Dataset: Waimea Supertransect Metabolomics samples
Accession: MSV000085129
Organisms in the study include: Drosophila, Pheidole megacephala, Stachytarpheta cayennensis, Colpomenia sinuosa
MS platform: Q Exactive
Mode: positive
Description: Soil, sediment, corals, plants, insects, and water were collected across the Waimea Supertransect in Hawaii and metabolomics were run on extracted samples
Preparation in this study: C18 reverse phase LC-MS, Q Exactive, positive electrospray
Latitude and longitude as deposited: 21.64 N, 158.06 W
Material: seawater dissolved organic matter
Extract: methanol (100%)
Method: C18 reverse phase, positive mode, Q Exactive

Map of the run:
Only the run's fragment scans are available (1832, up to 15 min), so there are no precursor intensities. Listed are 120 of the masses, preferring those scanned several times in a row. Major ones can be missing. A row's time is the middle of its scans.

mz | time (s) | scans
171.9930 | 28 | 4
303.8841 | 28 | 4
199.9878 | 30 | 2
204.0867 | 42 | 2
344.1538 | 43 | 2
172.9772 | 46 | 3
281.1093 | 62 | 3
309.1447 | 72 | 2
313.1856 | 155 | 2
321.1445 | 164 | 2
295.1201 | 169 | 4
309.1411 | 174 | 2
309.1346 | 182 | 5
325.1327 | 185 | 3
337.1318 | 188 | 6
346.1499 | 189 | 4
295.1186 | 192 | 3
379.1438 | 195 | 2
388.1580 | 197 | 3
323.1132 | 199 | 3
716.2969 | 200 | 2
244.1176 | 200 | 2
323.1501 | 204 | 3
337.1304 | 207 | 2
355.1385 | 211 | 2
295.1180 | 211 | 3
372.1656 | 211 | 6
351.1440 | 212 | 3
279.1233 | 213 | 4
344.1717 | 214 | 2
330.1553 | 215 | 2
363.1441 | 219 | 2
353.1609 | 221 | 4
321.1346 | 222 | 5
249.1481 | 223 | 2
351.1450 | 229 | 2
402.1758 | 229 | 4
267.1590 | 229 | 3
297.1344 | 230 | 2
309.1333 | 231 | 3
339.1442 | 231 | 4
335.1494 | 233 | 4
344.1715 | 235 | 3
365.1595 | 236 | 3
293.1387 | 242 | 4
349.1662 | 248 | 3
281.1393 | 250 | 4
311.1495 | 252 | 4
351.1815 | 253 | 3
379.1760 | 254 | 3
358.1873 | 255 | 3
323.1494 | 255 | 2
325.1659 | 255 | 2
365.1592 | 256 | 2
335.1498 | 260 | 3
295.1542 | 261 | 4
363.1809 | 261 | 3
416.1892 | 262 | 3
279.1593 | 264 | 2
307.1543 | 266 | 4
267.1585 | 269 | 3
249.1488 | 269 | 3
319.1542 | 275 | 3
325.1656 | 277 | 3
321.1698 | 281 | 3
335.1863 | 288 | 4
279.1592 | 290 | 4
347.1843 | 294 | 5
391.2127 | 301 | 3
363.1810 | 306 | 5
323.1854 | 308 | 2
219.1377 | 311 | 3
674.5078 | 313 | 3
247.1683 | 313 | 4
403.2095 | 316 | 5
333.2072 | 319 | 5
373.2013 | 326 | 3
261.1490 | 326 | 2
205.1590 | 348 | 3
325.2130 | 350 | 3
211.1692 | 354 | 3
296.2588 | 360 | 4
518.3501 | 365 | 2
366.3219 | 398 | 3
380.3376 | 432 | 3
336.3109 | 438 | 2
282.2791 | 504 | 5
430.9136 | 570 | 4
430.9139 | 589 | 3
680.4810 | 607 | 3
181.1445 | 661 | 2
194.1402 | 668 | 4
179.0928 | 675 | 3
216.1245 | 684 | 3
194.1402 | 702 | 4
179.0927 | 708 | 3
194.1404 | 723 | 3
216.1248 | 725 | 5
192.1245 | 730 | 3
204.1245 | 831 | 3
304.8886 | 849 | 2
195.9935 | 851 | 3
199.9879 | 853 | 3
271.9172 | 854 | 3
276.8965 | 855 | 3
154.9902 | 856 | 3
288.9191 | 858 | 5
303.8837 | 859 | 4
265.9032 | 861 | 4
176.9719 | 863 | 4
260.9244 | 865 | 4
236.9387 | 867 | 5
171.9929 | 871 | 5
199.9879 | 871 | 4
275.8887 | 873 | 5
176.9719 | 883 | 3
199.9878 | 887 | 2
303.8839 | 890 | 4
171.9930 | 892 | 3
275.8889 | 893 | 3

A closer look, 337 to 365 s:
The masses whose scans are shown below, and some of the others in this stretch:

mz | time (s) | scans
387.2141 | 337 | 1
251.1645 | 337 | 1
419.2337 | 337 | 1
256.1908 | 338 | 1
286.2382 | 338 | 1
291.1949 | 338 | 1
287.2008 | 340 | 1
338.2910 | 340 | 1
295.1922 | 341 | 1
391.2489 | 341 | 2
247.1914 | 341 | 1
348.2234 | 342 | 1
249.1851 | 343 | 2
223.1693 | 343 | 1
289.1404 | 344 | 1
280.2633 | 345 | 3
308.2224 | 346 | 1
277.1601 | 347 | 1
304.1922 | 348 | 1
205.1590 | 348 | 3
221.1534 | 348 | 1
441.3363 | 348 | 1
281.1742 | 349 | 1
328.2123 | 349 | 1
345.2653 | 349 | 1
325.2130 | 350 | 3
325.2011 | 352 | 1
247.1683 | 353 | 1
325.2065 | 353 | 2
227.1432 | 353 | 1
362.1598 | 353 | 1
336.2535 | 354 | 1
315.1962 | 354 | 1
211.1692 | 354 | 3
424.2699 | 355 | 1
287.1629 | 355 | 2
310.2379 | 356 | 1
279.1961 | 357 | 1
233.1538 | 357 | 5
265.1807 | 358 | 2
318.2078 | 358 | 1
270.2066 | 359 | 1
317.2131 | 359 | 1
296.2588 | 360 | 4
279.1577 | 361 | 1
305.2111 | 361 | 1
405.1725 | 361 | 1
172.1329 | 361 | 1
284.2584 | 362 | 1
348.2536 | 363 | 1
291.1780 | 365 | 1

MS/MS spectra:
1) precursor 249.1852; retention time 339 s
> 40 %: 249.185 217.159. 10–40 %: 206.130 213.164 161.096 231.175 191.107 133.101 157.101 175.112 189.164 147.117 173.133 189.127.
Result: Composition C16H25O2+; not identified further. (p = 1.00).
Peak formulas, by exact mass:
  m/z 249.185 C16H25O2+ precursor
  m/z 231.175 C16H23O+
  m/z 217.159 C15H21O+
  m/z 213.164 C16H21+
  m/z 206.130 C13H18O2+•
  m/z 191.107 C12H15O2+
  m/z 189.164 C14H21+
  m/z 189.127 C13H17O+
  m/z 175.112 C12H15O+
  m/z 173.133 C13H17+
  m/z 161.096 C11H13O+
  m/z 147.117 C11H15+
  m/z 133.101 C10H13+

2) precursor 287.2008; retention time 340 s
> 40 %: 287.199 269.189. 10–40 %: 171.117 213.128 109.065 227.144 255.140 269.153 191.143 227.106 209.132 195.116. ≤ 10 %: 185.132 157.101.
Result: By mass alone: 171.117 C13H15+. No formula scored well. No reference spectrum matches.

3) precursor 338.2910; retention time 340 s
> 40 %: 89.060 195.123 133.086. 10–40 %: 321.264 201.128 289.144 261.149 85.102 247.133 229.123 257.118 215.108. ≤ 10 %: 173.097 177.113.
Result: Tentatively 2-[2-[2-(2-nonoxyethoxy)ethoxy]ethoxy]ethanol, CCCCCCCCCOCCOCCOCCOCCO or a related isomer (C17H36O5, [M+NH4]+). (p = 0.51).
Peak formulas, by exact mass:
  m/z 321.264 C17H37O5+
  m/z 195.123 C8H19O5+
  m/z 85.102 C6H13+
Candidates for C17H36O5 [M+NH4]+, with the chance of each:
  2-[2-[2-(2-nonoxyethoxy)ethoxy]ethoxy]ethanol, CCCCCCCCCOCCOCCOCCOCCO (0.34)
  other (0.66)

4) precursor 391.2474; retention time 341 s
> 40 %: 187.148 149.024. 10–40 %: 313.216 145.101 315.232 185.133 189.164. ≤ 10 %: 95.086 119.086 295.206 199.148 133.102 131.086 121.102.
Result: Best ion formula, uncertain: C23H35O5+. This scan alone may not settle the call. (p = 0.78).
Peak formulas, by exact mass:
  m/z 315.232 C21H31O2+
  m/z 313.216 C21H29O2+
  m/z 295.206 C21H27O+
  m/z 199.148 C15H19+
  m/z 189.164 C14H21+
  m/z 187.148 C14H19+
  m/z 185.133 C14H17+
  m/z 149.024 C8H5O3+
  m/z 145.101 C11H13+
  m/z 133.102 C10H13+
  m/z 131.086 C10H11+
  m/z 121.102 C9H13+
  m/z 119.086 C9H11+
  m/z 95.086 C7H11+

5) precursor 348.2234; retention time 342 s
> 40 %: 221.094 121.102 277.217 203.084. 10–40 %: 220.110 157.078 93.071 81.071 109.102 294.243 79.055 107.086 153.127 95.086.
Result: By mass alone: 121.102 C9H13+, 109.102 C8H13+, 107.086 C8H11+, 95.086 C7H11+, 93.071 C7H9+, 81.071 C6H9+, 79.055 C6H7+. No formula scored well. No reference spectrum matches.

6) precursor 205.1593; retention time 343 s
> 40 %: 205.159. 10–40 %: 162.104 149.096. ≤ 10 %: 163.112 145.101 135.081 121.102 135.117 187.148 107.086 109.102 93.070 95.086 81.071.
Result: Level 3: related to the [M+H]+ ion of Nootkatone, C=C(C)C1CCC2=CC(=O)CC(C)C2(C)C1, with -CH2 (-14.0157 Da). That gives C14H20O ([M+H]+). Suggests one CH2 fewer (demethylated form or lower homolog). The formula is firmer than the structure.
Peak formulas, by exact mass:
  m/z 205.159 C14H21O+ precursor
  m/z 187.148 C14H19+
  m/z 163.112 C11H15O+
  m/z 162.104 C11H14O+•
  m/z 149.096 C10H13O+
  m/z 145.101 C11H13+
  m/z 135.117 C10H15+
  m/z 135.081 C9H11O+
  m/z 121.102 C9H13+
  m/z 109.102 C8H13+
  m/z 107.086 C8H11+
  m/z 95.086 C7H11+
  m/z 93.070 C7H9+
  m/z 81.071 C6H9+

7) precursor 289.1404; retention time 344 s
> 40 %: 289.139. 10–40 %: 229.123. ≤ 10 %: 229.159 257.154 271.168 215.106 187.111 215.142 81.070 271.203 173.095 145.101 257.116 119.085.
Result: Neutral losses: CH4O to 257.116. By mass alone: 145.101 C11H13+, 119.085 C9H11+, 81.070 C6H9+. No formula scored well. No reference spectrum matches.

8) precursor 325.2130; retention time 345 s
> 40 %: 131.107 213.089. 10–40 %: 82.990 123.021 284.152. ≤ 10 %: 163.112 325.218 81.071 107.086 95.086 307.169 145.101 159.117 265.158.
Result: Best ion formula, uncertain: C15H34O5P+. (p = 0.78).
Peak formulas, by exact mass:
  m/z 325.218 C15H34O5P+ precursor
  m/z 265.158 C12H26O4P+
  m/z 213.089 C7H18O5P+
  m/z 163.112 C11H15O+
  m/z 159.117 C12H15+
  m/z 145.101 C11H13+
  m/z 131.107 C7H15O2+
  m/z 123.021 C3H8O3P+
  m/z 107.086 C8H11+
  m/z 95.086 C7H11+
  m/z 82.990 H4O3P+
  m/z 81.071 C6H9+

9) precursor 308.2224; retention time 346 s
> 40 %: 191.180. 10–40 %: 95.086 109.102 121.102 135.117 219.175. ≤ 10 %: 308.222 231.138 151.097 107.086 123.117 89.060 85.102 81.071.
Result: Composition C18H30NO3+; not identified further. (p = 0.99).
Peak formulas, by exact mass:
  m/z 308.222 C18H30NO3+ precursor
  m/z 231.138 C15H19O2+
  m/z 219.175 C15H23O+
  m/z 191.180 C14H23+
  m/z 135.117 C10H15+
  m/z 123.117 C9H15+
  m/z 121.102 C9H13+
  m/z 109.102 C8H13+
  m/z 107.086 C8H11+
  m/z 95.086 C7H11+
  m/z 85.102 C6H13+
  m/z 81.071 C6H9+

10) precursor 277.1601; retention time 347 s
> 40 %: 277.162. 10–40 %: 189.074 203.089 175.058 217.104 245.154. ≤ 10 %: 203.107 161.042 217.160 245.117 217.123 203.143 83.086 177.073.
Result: By mass alone: 83.086 C6H11+. No formula scored well. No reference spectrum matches.

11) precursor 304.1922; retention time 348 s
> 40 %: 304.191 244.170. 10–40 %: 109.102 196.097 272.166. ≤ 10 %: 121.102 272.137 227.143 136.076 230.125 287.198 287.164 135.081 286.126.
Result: Composition C18H26NO3+; not identified further. (p = 0.99).
Peak formulas, by exact mass:
  m/z 304.191 C18H26NO3+ precursor
  m/z 272.166 C17H22NO2+
  m/z 244.170 C16H22NO+
  m/z 196.097 C10H14NO3+
  m/z 109.102 C8H13+

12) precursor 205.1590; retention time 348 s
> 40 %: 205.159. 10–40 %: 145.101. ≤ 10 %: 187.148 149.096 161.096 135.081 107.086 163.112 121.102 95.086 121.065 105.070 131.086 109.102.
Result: Composition C14H21O+; not identified further. (p = 1.00).
Peak formulas, by exact mass:
  m/z 205.159 C14H21O+ precursor
  m/z 187.148 C14H19+
  m/z 163.112 C11H15O+
  m/z 161.096 C11H13O+
  m/z 149.096 C10H13O+
  m/z 145.101 C11H13+
  m/z 135.081 C9H11O+
  m/z 131.086 C10H11+
  m/z 121.102 C9H13+
  m/z 121.065 C8H9O+
  m/z 109.102 C8H13+
  m/z 107.086 C8H11+
  m/z 105.070 C8H9+
  m/z 95.086 C7H11+

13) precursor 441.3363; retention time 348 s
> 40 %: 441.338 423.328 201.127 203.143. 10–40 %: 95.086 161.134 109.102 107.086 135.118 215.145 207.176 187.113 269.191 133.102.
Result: Composition C29H45O3+; not identified further. (p = 1.00).
Peak formulas, by exact mass:
  m/z 441.338 C29H45O3+ precursor
  m/z 423.328 C29H43O2+
  m/z 269.191 C19H25O+
  m/z 215.145 C15H19O+
  m/z 207.176 C14H23O+
  m/z 203.143 C14H19O+
  m/z 201.127 C14H17O+
  m/z 187.113 C13H15O+
  m/z 161.134 C12H17+
  m/z 135.118 C10H15+
  m/z 133.102 C10H13+
  m/z 109.102 C8H13+
  m/z 107.086 C8H11+
  m/z 95.086 C7H11+

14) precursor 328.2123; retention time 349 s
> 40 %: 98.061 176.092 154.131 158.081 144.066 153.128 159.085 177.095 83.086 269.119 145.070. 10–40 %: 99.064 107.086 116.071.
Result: Best ion formula, uncertain: C17H30NO5+. (p = 0.87).
Peak formulas, by exact mass:
  m/z 176.092 C7H14NO4+
  m/z 158.081 C7H12NO3+
  m/z 153.128 C10H17O+
  m/z 144.066 C6H10NO3+
  m/z 116.071 C5H10NO2+
  m/z 107.086 C8H11+
  m/z 98.061 C5H8NO+
  m/z 83.086 C6H11+

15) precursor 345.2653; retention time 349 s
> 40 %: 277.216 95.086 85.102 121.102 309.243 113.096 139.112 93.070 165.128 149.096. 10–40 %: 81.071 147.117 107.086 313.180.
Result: Tentatively the lipid FA 18:1;O3 methyl ester (C19H36O5, [M+H]+). (p = 0.52).
Peak formulas, by exact mass:
  m/z 309.243 C19H33O3+
  m/z 277.216 C18H29O2+
  m/z 165.128 C11H17O+
  m/z 149.096 C10H13O+
  m/z 147.117 C11H15+
  m/z 139.112 C9H15O+
  m/z 121.102 C9H13+
  m/z 113.096 C7H13O+
  m/z 107.086 C8H11+
  m/z 95.086 C7H11+
  m/z 93.070 C7H9+
  m/z 85.102 C6H13+
  m/z 81.071 C6H9+

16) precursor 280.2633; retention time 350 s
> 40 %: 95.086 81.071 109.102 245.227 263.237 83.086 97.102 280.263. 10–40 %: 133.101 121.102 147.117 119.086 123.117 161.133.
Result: Composition C18H34NO+; not identified further. (p = 0.99).
Peak formulas, by exact mass:
  m/z 280.263 C18H34NO+ precursor
  m/z 263.237 C18H31O+
  m/z 245.227 C18H29+
  m/z 147.117 C11H15+
  m/z 133.101 C10H13+
  m/z 123.117 C9H15+
  m/z 121.102 C9H13+
  m/z 119.086 C9H11+
  m/z 109.102 C8H13+
  m/z 97.102 C7H13+
  m/z 95.086 C7H11+
  m/z 83.086 C6H11+
  m/z 81.071 C6H9+

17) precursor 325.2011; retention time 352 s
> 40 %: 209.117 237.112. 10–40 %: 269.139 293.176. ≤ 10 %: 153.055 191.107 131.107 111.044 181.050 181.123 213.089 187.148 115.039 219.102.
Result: Ion C18H29O5+, likely [M+H]+ of C18H28O5; structure open. (p = 0.84).
Peak formulas, by exact mass:
  m/z 293.176 C17H25O4+
  m/z 269.139 C14H21O5+
  m/z 237.112 C13H17O4+
  m/z 209.117 C12H17O3+
  m/z 191.107 C12H15O2+
  m/z 181.050 C9H9O4+
  m/z 153.055 C8H9O3+
  m/z 131.107 C7H15O2+
  m/z 111.044 C6H7O2+

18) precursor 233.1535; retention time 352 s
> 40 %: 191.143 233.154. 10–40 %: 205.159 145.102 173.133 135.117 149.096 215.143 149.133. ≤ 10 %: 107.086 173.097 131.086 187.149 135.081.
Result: Composition C15H21O2+; not identified further. (p = 1.00).
Peak formulas, by exact mass:
  m/z 233.154 C15H21O2+ precursor
  m/z 215.143 C15H19O+
  m/z 205.159 C14H21O+
  m/z 191.143 C13H19O+
  m/z 187.149 C14H19+
  m/z 173.133 C13H17+
  m/z 173.097 C12H13O+
  m/z 149.133 C11H17+
  m/z 149.096 C10H13O+
  m/z 145.102 C11H13+
  m/z 135.117 C10H15+
  m/z 135.081 C9H11O+
  m/z 131.086 C10H11+
  m/z 107.086 C8H11+

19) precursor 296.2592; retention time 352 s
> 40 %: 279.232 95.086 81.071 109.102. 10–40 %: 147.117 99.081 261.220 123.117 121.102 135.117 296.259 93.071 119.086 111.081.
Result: Composition C18H34NO2+; not identified further. (p = 1.00).
Peak formulas, by exact mass:
  m/z 296.259 C18H34NO2+ precursor
  m/z 279.232 C18H31O2+
  m/z 147.117 C11H15+
  m/z 135.117 C10H15+
  m/z 123.117 C9H15+
  m/z 121.102 C9H13+
  m/z 119.086 C9H11+
  m/z 111.081 C7H11O+
  m/z 109.102 C8H13+
  m/z 99.081 C6H11O+
  m/z 95.086 C7H11+
  m/z 93.071 C7H9+
  m/z 81.071 C6H9+

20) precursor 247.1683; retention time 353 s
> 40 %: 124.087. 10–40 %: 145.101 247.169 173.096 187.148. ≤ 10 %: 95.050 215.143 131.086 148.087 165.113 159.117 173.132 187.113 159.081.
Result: Composition C16H23O2+; not identified further.

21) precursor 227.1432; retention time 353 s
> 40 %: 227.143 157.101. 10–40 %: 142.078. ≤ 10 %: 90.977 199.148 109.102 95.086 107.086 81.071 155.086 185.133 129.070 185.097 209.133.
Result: Composition C16H19O+; not identified further. (p = 1.00).
Peak formulas, by exact mass:
  m/z 227.143 C16H19O+ precursor
  m/z 199.148 C15H19+
  m/z 157.101 C12H13+
  m/z 142.078 C11H10+•
  m/z 109.102 C8H13+
  m/z 95.086 C7H11+

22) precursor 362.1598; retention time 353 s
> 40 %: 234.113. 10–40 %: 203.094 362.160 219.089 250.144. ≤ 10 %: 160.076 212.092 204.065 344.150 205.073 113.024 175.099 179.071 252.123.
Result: Ion C19H24NO6+, likely [M+H]+ of C19H23NO6; structure open. (p = 0.86).
Peak formulas, by exact mass:
  m/z 362.160 C19H24NO6+ precursor
  m/z 250.144 C14H20NO3+
  m/z 234.113 C13H16NO3+
  m/z 219.089 C12H13NO3+•
  m/z 212.092 C10H14NO4+
  m/z 203.094 C12H13NO2+•
  m/z 160.076 C10H10NO+

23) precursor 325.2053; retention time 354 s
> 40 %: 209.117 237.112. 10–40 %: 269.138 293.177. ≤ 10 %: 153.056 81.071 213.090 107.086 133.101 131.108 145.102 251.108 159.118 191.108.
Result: By mass alone: 159.118 C12H15+, 145.102 C11H13+, 133.101 C10H13+, 131.108 C7H15O2+, 107.086 C8H11+, 81.071 C6H9+. No formula scored well. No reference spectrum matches.

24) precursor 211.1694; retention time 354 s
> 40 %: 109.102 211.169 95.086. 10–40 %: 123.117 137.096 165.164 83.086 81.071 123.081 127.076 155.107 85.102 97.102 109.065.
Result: Ion C13H23O2+, likely [M+H]+ of C13H22O2; structure open. (p = 0.99).
Peak formulas, by exact mass:
  m/z 211.169 C13H23O2+ precursor
  m/z 165.164 C12H21+
  m/z 155.107 C9H15O2+
  m/z 137.096 C9H13O+
  m/z 127.076 C7H11O2+
  m/z 123.117 C9H15+
  m/z 123.081 C8H11O+
  m/z 109.102 C8H13+
  m/z 109.065 C7H9O+
  m/z 97.102 C7H13+
  m/z 95.086 C7H11+
  m/z 85.102 C6H13+
  m/z 83.086 C6H11+
  m/z 81.071 C6H9+

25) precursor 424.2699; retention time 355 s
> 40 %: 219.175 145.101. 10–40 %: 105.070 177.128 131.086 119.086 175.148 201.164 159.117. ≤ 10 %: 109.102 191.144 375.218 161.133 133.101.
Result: Tentative formulas, best first: C23H38NO6+, score 0.83. Under C23H38NO6+: fragments: 375.218 C22H31O5+, 219.175 C15H23O+, 201.164 C15H21+, 191.144 C13H19O+, 177.128 C12H17O+, 175.148 C13H19+, 161.133 C12H17+, 159.117 C12H15+, 145.101 C11H13+, 133.101 C10H13+, 131.086 C10H11+, 119.086 C9H11+, 109.102 C8H13+, 105.070 C8H9+. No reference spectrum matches.

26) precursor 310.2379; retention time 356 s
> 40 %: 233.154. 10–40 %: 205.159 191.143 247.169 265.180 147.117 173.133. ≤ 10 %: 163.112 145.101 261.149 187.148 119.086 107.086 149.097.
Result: Composition C18H32NO3+; not identified further. (p = 0.99).
Peak formulas, by exact mass:
  m/z 265.180 C16H25O3+
  m/z 247.169 C16H23O2+
  m/z 233.154 C15H21O2+
  m/z 205.159 C14H21O+
  m/z 191.143 C13H19O+
  m/z 163.112 C11H15O+
  m/z 149.097 C10H13O+
  m/z 147.117 C11H15+
  m/z 145.101 C11H13+
  m/z 119.086 C9H11+
  m/z 107.086 C8H11+

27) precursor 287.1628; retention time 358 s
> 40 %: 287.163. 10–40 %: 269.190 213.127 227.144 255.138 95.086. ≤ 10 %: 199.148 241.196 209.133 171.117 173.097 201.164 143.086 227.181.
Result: Neutral losses: CH4O to 255.138, C3H2O3 to 201.164. By mass alone: 171.117 C13H15+, 143.086 C11H11+, 95.086 C7H11+. No formula scored well. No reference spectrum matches.

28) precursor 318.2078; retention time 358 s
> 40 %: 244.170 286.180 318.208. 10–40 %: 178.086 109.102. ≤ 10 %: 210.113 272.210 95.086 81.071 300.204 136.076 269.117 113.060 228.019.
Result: Tentative formulas, best first: C19H28NO3+, score 0.70. If right, neutral C19H27NO3, [M+H]+. Under C19H28NO3+: assigned ions: 286.180 C18H24NO2+, 244.170 C16H22NO+, 178.086 C10H12NO2+, 109.102 C8H13+. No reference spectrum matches.

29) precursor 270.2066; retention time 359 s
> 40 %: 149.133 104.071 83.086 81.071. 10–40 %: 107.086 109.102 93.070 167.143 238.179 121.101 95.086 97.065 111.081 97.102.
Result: Tentatively the lipid FA 12:1 amide of alanine (C15H27NO3, [M+H]+). (p = 0.58).
Peak formulas, by exact mass:
  m/z 167.143 C11H19O+
  m/z 149.133 C11H17+
  m/z 121.101 C9H13+
  m/z 111.081 C7H11O+
  m/z 109.102 C8H13+
  m/z 107.086 C8H11+
  m/z 104.071 C4H10NO2+
  m/z 97.102 C7H13+
  m/z 97.065 C6H9O+
  m/z 95.086 C7H11+
  m/z 93.070 C7H9+
  m/z 83.086 C6H11+
  m/z 81.071 C6H9+

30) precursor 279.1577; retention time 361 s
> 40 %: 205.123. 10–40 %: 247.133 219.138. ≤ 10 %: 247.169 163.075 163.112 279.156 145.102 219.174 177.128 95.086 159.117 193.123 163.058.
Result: Ion C16H23O4+, likely [M+H]+ of C16H22O4; structure open. (p = 0.90).
Peak formulas, by exact mass:
  m/z 247.133 C15H19O3+
  m/z 219.138 C14H19O2+
  m/z 205.123 C13H17O2+
  m/z 163.112 C11H15O+
  m/z 163.075 C10H11O2+
  m/z 145.102 C11H13+

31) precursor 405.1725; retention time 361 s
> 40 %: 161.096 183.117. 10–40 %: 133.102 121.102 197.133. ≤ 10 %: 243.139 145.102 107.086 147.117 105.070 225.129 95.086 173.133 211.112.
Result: By mass alone: 173.133 C13H17+, 147.117 C11H15+, 145.102 C11H13+, 133.102 C10H13+, 121.102 C9H13+, 107.086 C8H11+, 105.070 C8H9+, 95.086 C7H11+. Tentative formulas, best first: C22H29O5S+, score 0.19; C25H26ClN2O+, score 0.15. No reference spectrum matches.

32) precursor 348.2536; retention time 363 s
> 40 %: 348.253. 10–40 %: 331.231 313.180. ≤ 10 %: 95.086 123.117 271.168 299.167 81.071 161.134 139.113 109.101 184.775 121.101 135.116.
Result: Composition C21H34NO3+; not identified further.

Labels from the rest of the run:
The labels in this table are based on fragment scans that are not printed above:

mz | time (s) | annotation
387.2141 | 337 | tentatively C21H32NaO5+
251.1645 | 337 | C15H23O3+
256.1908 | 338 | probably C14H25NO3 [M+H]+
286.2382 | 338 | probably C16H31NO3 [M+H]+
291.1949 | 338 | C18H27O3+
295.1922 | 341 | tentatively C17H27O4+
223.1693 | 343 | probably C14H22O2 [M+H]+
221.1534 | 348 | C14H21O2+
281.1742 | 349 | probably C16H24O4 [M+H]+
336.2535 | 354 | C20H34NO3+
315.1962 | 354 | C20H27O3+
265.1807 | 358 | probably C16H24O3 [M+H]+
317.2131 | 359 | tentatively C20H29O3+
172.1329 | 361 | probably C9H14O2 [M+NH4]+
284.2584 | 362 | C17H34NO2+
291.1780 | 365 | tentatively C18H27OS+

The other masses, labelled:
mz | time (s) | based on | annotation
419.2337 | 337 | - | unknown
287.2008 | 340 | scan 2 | unknown
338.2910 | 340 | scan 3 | tentatively 2-[2-[2-(2-nonoxyethoxy)ethoxy]ethoxy]ethanol or an isomer, C17H36O5 [M+NH4]+, usually a lab contaminant
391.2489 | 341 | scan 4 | tentatively C23H35O5+
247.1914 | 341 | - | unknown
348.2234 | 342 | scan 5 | unknown
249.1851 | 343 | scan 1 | C16H25O2+
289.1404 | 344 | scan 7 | unknown
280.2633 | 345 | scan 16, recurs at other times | C18H34NO+ (perhaps background, or a peak's tail)
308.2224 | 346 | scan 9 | C18H30NO3+
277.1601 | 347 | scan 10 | unknown
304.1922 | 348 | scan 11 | C18H26NO3+
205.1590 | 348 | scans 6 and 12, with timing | probably [M+H-H2O]+ of the molecule that gives 223.1693 (C14H22O2)
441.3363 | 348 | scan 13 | C29H45O3+
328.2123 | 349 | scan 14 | tentatively C17H30NO5+
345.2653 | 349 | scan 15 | tentatively FA 18:1;O3 methyl ester, C19H36O5 [M+H]+
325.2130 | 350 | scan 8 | tentatively C15H34O5P+
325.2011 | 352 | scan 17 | probably C18H28O5 [M+H]+
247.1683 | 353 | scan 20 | probably C16H23O2+
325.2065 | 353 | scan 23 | unknown
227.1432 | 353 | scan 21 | C16H19O+
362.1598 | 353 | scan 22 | probably C19H23NO6 [M+H]+
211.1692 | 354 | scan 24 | probably C13H22O2 [M+H]+
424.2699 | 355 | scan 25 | unknown
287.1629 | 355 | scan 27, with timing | probably [M+Na]+ of the molecule that gives 265.1807 (C16H24O3)
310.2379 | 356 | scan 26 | C18H32NO3+
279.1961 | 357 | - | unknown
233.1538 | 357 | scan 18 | C15H21O2+
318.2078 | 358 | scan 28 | unknown
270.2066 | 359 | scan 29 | tentatively FA 12:1 amide of alanine, C15H27NO3 [M+H]+
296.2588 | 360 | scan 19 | C18H34NO2+
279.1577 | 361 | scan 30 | probably C16H22O4 [M+H]+
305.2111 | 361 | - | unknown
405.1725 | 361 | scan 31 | unknown
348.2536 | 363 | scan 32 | probably C21H34NO3+

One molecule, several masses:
- At 343 s, 2 masses probably come from one molecule, C14H22O2: 223.1693 [M+H]+ and 205.1590 [M+H-H2O]+.
- At 358 s, 2 masses probably come from one molecule, C16H24O3: 265.1807 [M+H]+ and 287.1629 [M+Na]+.